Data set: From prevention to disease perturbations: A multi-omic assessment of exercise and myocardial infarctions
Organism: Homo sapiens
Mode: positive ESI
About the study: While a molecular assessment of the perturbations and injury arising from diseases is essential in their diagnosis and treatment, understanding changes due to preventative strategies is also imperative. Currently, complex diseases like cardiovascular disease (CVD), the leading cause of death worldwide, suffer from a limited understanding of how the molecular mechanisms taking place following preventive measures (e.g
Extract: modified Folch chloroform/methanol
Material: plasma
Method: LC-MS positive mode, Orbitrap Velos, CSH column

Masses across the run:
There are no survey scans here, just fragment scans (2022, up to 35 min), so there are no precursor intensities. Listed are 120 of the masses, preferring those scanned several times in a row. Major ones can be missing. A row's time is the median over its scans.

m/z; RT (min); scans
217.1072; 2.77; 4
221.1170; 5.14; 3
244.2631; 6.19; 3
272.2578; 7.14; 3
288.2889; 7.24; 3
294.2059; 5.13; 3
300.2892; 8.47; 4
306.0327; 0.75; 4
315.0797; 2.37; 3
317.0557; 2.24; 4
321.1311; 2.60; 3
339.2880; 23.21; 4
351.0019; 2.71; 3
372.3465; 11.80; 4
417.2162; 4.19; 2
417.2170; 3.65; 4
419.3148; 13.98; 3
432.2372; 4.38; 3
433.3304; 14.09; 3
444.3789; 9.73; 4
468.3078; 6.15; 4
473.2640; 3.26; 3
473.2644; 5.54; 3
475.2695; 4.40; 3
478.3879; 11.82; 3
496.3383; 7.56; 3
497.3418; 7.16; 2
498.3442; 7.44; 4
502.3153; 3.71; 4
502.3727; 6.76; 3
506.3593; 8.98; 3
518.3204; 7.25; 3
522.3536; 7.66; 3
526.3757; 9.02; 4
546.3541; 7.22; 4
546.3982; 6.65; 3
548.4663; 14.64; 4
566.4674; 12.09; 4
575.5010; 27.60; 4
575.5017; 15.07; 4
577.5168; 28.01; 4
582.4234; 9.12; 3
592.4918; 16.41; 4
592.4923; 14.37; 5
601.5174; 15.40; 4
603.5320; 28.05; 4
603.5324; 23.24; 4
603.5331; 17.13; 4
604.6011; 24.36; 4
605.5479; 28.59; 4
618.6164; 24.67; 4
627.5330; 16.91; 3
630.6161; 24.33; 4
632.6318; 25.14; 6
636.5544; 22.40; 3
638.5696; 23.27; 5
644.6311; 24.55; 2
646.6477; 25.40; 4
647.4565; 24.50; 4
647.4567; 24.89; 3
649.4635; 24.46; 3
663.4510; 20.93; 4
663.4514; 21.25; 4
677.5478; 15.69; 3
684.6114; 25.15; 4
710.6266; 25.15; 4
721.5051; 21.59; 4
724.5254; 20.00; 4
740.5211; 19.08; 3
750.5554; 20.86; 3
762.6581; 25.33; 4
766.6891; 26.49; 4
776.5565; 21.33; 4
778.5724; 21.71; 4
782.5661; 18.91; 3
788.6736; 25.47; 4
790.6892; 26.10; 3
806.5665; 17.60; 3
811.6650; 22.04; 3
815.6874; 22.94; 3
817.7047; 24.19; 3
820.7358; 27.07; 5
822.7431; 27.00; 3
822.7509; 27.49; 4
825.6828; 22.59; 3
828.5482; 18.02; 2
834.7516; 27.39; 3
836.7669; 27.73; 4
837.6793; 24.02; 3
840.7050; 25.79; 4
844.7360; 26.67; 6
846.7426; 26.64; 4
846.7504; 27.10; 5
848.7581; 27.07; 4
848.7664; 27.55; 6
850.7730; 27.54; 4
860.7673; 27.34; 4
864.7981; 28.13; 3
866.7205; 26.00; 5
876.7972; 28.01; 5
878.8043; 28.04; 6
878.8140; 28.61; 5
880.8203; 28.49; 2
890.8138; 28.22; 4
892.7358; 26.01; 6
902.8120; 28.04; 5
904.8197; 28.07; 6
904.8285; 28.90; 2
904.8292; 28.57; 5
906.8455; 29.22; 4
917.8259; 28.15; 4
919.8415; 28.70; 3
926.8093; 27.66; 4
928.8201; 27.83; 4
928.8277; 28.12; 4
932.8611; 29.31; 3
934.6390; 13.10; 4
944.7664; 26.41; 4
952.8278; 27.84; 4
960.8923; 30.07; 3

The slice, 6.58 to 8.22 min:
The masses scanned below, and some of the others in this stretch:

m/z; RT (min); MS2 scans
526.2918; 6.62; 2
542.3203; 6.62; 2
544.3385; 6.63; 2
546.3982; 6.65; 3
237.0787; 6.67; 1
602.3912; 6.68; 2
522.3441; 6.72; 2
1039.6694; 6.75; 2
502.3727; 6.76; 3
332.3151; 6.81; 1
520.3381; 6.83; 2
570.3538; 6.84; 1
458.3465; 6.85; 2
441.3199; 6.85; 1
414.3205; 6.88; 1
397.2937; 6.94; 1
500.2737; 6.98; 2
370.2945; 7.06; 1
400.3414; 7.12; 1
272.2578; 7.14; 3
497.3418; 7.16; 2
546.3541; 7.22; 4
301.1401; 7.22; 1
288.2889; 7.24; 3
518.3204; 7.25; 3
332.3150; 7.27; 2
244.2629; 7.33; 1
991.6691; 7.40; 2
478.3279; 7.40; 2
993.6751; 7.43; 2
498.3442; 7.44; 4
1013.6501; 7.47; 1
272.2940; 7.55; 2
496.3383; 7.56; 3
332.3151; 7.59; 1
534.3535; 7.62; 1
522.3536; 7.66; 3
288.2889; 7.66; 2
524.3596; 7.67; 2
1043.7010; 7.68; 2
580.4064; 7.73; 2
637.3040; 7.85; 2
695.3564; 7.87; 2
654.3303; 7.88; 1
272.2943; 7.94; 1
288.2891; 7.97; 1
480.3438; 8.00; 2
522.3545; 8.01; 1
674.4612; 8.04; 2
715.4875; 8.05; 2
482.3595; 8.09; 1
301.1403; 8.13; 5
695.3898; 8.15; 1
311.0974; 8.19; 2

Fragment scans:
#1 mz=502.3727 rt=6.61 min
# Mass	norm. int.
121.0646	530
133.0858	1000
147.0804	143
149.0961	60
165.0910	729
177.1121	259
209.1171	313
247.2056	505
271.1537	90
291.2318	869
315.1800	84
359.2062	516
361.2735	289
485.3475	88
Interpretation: [M+NH4]+ of C27H48O7; a weak lead is CCCCCCCCCc1ccc(OCCOCCOCCOCCOCCOCCO)cc1 or something close to it. Likely class: Benzene and substituted derivatives.
Structure candidates for C27H48O7 [M+NH4]+, most likely first:
  CCCCCCCCCc1ccc(OCCOCCOCCOCCOCCOCCO)cc1 (0.37)
  CCCCCCC(C)(C)c1ccc(OCCOCCOCCOCCOCCOCCO)cc1 (0.29)
  CCC(C)CCC(CC)c1ccc(OCCOCCOCCOCCOCCOCCO)cc1 (0.04)
  none of these (0.30)
Peak assignments:
  m/z 485.3475 C27H49O7+
  m/z 359.2062 C18H31O7+
  m/z 315.1800 C16H27O6+
  m/z 271.1537 C14H23O5+
  m/z 247.2056 C17H27O+
  m/z 209.1171 C12H17O3+
  m/z 165.0910 C10H13O2+
  m/z 149.0961 C10H13O+
  m/z 147.0804 C10H11O+
  m/z 121.0646 C8H9O+

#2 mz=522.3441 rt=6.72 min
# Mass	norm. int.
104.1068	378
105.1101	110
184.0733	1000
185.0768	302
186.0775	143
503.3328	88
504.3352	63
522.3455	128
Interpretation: A weak lead: LPC 18:2, C26H50NO7P, [M+H]+. The selected precursor is its M+2 isotope peak.

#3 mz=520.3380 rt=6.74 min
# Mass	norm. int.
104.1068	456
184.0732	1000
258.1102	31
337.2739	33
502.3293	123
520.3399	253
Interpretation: Lipid: LPC 18:2 (C26H50NO7P, [M+H]+).
Peak assignments:
  m/z 520.3399 precursor
  m/z 502.3293 C26H49NO6P+
  m/z 184.0732 C5H15NO4P+
  m/z 104.1068 C5H14NO+

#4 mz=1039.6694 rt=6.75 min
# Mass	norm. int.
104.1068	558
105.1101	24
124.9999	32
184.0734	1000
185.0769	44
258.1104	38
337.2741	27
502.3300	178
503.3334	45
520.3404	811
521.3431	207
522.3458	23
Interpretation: Comes out with scan 3, and together they fit one molecule, C26H50NO7P, as [M+H]+ there and [2M+H]+ here. So this ion is probably C52H101N2O14P2+.
Peak assignments:
  m/z 184.0734 C5H15NO4P+
  m/z 104.1068 C5H14NO+

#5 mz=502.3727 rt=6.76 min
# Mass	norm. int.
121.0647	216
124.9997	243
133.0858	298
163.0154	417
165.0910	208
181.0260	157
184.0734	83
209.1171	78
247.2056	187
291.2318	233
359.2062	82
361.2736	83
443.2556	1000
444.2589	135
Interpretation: Best ion formula, uncertain: C27H52NO7+.

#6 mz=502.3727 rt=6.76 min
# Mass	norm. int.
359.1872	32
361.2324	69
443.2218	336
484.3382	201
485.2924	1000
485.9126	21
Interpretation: Best ion formula, uncertain: C27H52NO7+. This scan alone may not settle the call. Some main peaks are unassigned, so the spectrum may be mixed.

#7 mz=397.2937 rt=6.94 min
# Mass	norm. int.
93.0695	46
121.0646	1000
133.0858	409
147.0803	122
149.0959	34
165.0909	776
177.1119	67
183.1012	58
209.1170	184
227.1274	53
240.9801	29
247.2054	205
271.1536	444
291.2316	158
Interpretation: [M+H]+ of C23H40O5; a weak lead is nonoxynol 4, CCCCCCCCCc1ccc(OCCOCCOCCOCCO)cc1 or something close to it.
Structure candidates for C23H40O5 [M+H]+, most likely first:
  nonoxynol 4, CCCCCCCCCc1ccc(OCCOCCOCCOCCO)cc1 (0.08)
  CCCCCCC(C)(C)c1ccc(OCCOCCOCCOCCO)cc1 (0.06)
  none of these (0.86)
Peak assignments:
  m/z 291.2316 C19H31O2+
  m/z 271.1536 C14H23O5+
  m/z 247.2054 C17H27O+
  m/z 227.1274 C12H19O4+
  m/z 209.1170 C12H17O3+
  m/z 183.1012 C10H15O3+
  m/z 165.0909 C10H13O2+
  m/z 147.0803 C10H11O+
  m/z 121.0646 C8H9O+
  m/z 93.0695 C7H9+

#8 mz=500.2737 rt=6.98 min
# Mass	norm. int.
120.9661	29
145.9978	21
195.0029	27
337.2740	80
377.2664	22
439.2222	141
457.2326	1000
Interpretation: A weak lead: LPE 18:2, C23H44NO7P, [M+Na]+.
Peak assignments:
  m/z 457.2326 C21H39NaO7P+
  m/z 439.2222 C21H37NaO6P+
  m/z 337.2740 C21H37O3+

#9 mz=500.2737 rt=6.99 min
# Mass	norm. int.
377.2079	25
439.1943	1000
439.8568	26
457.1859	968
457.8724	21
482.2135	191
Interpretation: Composition C23H44NNaO7P+; not identified further. This scan alone may not settle the call. Some main peaks are unassigned, so the spectrum may be mixed.

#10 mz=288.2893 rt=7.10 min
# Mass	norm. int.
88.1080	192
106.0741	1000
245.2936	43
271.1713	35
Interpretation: Best ion formula, uncertain: C17H38NO2+.

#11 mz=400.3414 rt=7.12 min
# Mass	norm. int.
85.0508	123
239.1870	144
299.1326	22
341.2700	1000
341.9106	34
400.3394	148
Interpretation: Best ion formula, uncertain: C23H46NO4+. This scan alone may not settle the call.

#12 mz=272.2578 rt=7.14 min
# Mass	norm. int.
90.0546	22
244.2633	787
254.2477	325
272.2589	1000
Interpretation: C16H34NO2+; most likely C16H33NO2 as [M+H]+. No structure assigned.
Peak assignments:
  m/z 272.2589 precursor
  m/z 254.2477 C16H32NO+
  m/z 244.2633 C15H34NO+

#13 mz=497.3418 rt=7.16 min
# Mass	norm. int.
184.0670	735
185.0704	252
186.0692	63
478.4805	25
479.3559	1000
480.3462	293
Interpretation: Best ion formula, uncertain: C24H51NO7P+. The selected precursor is its M+1 isotope peak.

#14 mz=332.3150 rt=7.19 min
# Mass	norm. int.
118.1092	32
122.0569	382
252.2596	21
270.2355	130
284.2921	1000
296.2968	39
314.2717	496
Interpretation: Best ion formula, uncertain: C19H42NO3+. This scan alone may not settle the call.

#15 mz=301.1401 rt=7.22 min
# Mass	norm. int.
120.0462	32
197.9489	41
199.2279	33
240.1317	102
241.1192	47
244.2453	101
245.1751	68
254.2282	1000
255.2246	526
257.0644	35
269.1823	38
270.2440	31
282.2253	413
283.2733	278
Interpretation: Best ion formula, uncertain: C16H22NaO4+. This scan alone may not settle the call. Some main peaks are unassigned, so the spectrum may be mixed.

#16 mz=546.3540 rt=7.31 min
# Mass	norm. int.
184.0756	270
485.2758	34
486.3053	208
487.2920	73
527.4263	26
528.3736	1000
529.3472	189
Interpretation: Composition C28H53NO7P+; not identified further. This scan alone may not settle the call. Some main peaks are unassigned, so the spectrum may be mixed.

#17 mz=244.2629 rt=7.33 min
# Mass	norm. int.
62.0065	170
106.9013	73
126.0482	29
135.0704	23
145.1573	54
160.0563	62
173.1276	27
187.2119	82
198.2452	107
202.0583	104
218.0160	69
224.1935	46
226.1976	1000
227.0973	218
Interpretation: Best ion formula, uncertain: C15H34NO+. Some main peaks are unassigned, so the spectrum may be mixed.

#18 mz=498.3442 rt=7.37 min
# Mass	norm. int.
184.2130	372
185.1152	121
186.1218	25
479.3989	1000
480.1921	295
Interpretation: Best ion formula, uncertain: C24H51NO7P+. The selected precursor is its M+2 isotope peak.

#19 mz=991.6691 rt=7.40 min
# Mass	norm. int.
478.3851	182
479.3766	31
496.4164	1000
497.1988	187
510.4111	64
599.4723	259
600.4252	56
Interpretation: Composition C48H101N2O14P2+; not identified further. This scan alone may not settle the call.
Peak assignments:
  m/z 600.4252 C29H63NO9P+
  m/z 599.4723 C30H68N2O7P+

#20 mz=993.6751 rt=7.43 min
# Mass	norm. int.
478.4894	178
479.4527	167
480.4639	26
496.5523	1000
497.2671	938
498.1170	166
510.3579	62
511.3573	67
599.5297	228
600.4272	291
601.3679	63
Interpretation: Composition C48H101N2O14P2+; not identified further. The selected precursor is its M+2 isotope peak.

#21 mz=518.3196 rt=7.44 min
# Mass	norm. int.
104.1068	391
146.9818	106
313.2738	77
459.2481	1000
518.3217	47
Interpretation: Probably LPC 16:0, C24H50NO7P, as [M+Na]+.
Peak assignments:
  m/z 518.3217 precursor
  m/z 459.2481 C21H41NaO7P+
  m/z 313.2738 C19H37O3+
  m/z 146.9818 C2H5NaO4P+
  m/z 104.1068 C5H14NO+

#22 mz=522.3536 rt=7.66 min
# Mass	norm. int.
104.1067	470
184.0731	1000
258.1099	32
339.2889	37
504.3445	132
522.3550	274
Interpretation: LPC 18:1, C26H52NO7P, [M+H]+; lysophosphatidylcholine by its class-specific fragments.
Peak assignments:
  m/z 522.3550 precursor
  m/z 504.3445 C26H51NO6P+
  m/z 184.0731 C5H15NO4P+
  m/z 104.1067 C5H14NO+

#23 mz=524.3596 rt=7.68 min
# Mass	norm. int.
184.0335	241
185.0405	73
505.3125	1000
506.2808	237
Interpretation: Best ion formula, uncertain: C26H53NO7P+. The selected precursor is its M+2 isotope peak.

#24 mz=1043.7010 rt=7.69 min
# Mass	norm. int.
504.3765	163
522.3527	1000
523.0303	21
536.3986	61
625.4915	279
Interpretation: Elutes with scan 22, and together they fit one molecule, C26H52NO7P, as [M+H]+ there and [2M+H]+ here. The ion is then C52H105N2O14P2+.

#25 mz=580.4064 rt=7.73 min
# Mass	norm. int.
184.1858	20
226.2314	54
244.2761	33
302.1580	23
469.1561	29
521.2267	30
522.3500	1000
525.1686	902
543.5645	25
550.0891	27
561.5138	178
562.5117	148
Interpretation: Best ion formula, uncertain: C28H59N3O7P+. This scan alone may not settle the call. Some main peaks are unassigned, so the spectrum may be mixed.

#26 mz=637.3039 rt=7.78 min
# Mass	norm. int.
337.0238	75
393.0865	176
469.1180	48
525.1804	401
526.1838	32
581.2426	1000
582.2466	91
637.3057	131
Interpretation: Best ion formula, uncertain: C33H51O8P2+.
Structure candidates for C33H50O8P2 [M+H]+, most likely first:
  CC(C)(C)c1ccc(OP2(=O)OCC3(CO2)COP(=O)(Oc2ccc(C(C)(C)C)cc2C(C)(C)C)OC3)c(C(C)(C)C)c1 (0.47)
  none of these (0.53)
Peak assignments:
  m/z 637.3057 precursor
  m/z 581.2426 C29H43O8P2+
  m/z 525.1804 C25H35O8P2+
  m/z 469.1180 C21H27O8P2+
  m/z 393.0865 C15H23O8P2+
  m/z 337.0238 C11H15O8P2+

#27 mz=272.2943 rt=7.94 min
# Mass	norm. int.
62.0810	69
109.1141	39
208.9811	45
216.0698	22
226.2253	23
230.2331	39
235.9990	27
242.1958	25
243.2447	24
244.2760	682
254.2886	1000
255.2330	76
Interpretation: Best ion formula, uncertain: C17H38NO+. This scan alone may not settle the call. Some main peaks are unassigned, so the spectrum may be mixed.

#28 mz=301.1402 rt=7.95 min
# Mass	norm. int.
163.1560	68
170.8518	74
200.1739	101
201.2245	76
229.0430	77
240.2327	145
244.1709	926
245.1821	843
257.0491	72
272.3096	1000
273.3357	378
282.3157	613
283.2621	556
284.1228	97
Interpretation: Composition C16H22NaO4+; not identified further. This ion alone may not settle the call. Some main peaks are unassigned, so the spectrum may be mixed.

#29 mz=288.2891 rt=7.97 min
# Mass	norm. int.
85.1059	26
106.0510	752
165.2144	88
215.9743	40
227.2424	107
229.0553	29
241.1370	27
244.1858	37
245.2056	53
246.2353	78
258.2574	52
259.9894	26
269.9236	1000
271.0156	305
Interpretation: Best ion formula, uncertain: C17H38NO2+. Some main peaks are unassigned, so the spectrum may be mixed.

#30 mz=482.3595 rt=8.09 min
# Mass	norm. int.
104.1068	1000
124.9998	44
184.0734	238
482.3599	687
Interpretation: Probably LPC O-16:0, C24H52NO6P, as [M+H]+.
Peak assignments:
  m/z 482.3599 precursor
  m/z 184.0734 C5H15NO4P+
  m/z 124.9998 C2H6O4P+
  m/z 104.1068 C5H14NO+

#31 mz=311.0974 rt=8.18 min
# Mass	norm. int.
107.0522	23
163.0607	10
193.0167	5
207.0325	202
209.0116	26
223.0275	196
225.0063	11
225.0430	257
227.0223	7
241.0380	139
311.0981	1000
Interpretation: Likely siloxane background ion.

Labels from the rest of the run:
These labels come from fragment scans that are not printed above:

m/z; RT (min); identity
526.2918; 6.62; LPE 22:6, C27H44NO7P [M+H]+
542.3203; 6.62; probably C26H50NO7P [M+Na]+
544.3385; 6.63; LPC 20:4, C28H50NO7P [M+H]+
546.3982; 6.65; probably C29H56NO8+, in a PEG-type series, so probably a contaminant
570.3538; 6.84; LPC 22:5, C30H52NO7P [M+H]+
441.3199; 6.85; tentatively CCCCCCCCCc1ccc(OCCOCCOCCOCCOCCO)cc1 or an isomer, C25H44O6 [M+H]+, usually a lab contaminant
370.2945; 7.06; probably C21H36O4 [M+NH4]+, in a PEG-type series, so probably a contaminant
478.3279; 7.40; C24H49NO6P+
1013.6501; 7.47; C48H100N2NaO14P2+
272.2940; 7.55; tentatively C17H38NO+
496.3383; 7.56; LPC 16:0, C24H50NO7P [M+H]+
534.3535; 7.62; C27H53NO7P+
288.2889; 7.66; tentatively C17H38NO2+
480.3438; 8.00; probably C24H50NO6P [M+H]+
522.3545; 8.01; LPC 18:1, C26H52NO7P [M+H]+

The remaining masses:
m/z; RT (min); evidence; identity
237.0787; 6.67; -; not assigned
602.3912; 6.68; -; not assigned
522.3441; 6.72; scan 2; perhaps an isotope peak of C26H51NO7P+
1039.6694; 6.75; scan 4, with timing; probably [2M+H]+ of the molecule that gives 520.3381 (LPC 18:2)
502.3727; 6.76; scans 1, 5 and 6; tentatively CCCCCCCCCc1ccc(OCCOCCOCCOCCOCCOCCO)cc1 or an isomer, C27H48O7 [M+NH4]+, usually a lab contaminant
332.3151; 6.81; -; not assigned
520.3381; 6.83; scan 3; LPC 18:2, C26H50NO7P [M+H]+
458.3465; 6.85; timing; probably [M+NH4]+ of the molecule that gives 441.3199 (tentatively CCCCCCCCCc1ccc(OCCOCCOCCOCCOCCO)cc1 or an isomer), usually a lab contaminant
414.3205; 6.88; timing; probably [M+NH4]+ of the molecule that gives 397.2937 (tentatively nonoxynol 4 or an isomer), usually a lab contaminant
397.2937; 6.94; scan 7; tentatively nonoxynol 4 or an isomer, C23H40O5 [M+H]+, usually a lab contaminant
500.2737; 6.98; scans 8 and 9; tentatively LPE 18:2, C23H44NO7P [M+Na]+
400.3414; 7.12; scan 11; tentatively C23H46NO4+
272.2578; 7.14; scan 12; probably C16H33NO2 [M+H]+
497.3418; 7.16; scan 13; perhaps an isotope peak of C24H51NO7P+
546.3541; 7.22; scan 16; probably C28H53NO7P+ (the spectrum may be mixed)
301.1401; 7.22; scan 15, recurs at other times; tentatively C16H22NaO4+ (the spectrum may be mixed) (perhaps background, or a peak's tail)
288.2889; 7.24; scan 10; tentatively C17H38NO2+
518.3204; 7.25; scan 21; likely LPC 16:0, C24H50NO7P [M+Na]+
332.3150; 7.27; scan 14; tentatively C19H42NO3+
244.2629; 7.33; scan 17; tentatively C15H34NO+ (the spectrum may be mixed)
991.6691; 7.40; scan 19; probably C48H101N2O14P2+
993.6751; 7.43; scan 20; perhaps an isotope peak of C48H101N2O14P2+
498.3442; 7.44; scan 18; perhaps an isotope peak of C24H51NO7P+
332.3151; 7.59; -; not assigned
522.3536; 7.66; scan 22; LPC 18:1, C26H52NO7P [M+H]+
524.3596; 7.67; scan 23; perhaps an isotope peak of C26H53NO7P+
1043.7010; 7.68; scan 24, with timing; probably [2M+H]+ of the molecule that gives 522.3536 (LPC 18:1)
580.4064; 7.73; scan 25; tentatively C28H59N3O7P+ (the spectrum may be mixed)
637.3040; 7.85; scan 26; tentatively C33H51O8P2+
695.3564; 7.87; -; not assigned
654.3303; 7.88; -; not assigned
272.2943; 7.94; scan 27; tentatively C17H38NO+ (the spectrum may be mixed)
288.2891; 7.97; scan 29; tentatively C17H38NO2+ (the spectrum may be mixed)
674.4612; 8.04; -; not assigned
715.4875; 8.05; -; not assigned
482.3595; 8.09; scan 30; likely LPC O-16:0, C24H52NO6P [M+H]+
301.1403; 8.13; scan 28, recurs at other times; probably C16H22NaO4+ (the spectrum may be mixed) (perhaps background, or a peak's tail)
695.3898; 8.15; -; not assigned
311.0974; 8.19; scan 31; probably a siloxane background ion

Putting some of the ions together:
- At 6.83 min, 2 masses probably come from one molecule, LPC 18:2 (C26H50NO7P): 520.3381 [M+H]+ and 1039.6694 [2M+H]+.
- At 6.85 min, 2 masses probably come from one molecule, tentatively CCCCCCCCCc1ccc(OCCOCCOCCOCCOCCO)cc1 or an isomer (C25H44O6), usually a lab contaminant: 441.3199 [M+H]+ and 458.3465 [M+NH4]+.
- At 6.94 min, 2 masses probably come from one molecule, tentatively nonoxynol 4 or an isomer (C23H40O5), usually a lab contaminant: 397.2937 [M+H]+ and 414.3205 [M+NH4]+.
- At 7.66 min, 2 masses probably come from one molecule, LPC 18:1 (C26H52NO7P): 522.3536 [M+H]+ and 1043.7010 [2M+H]+.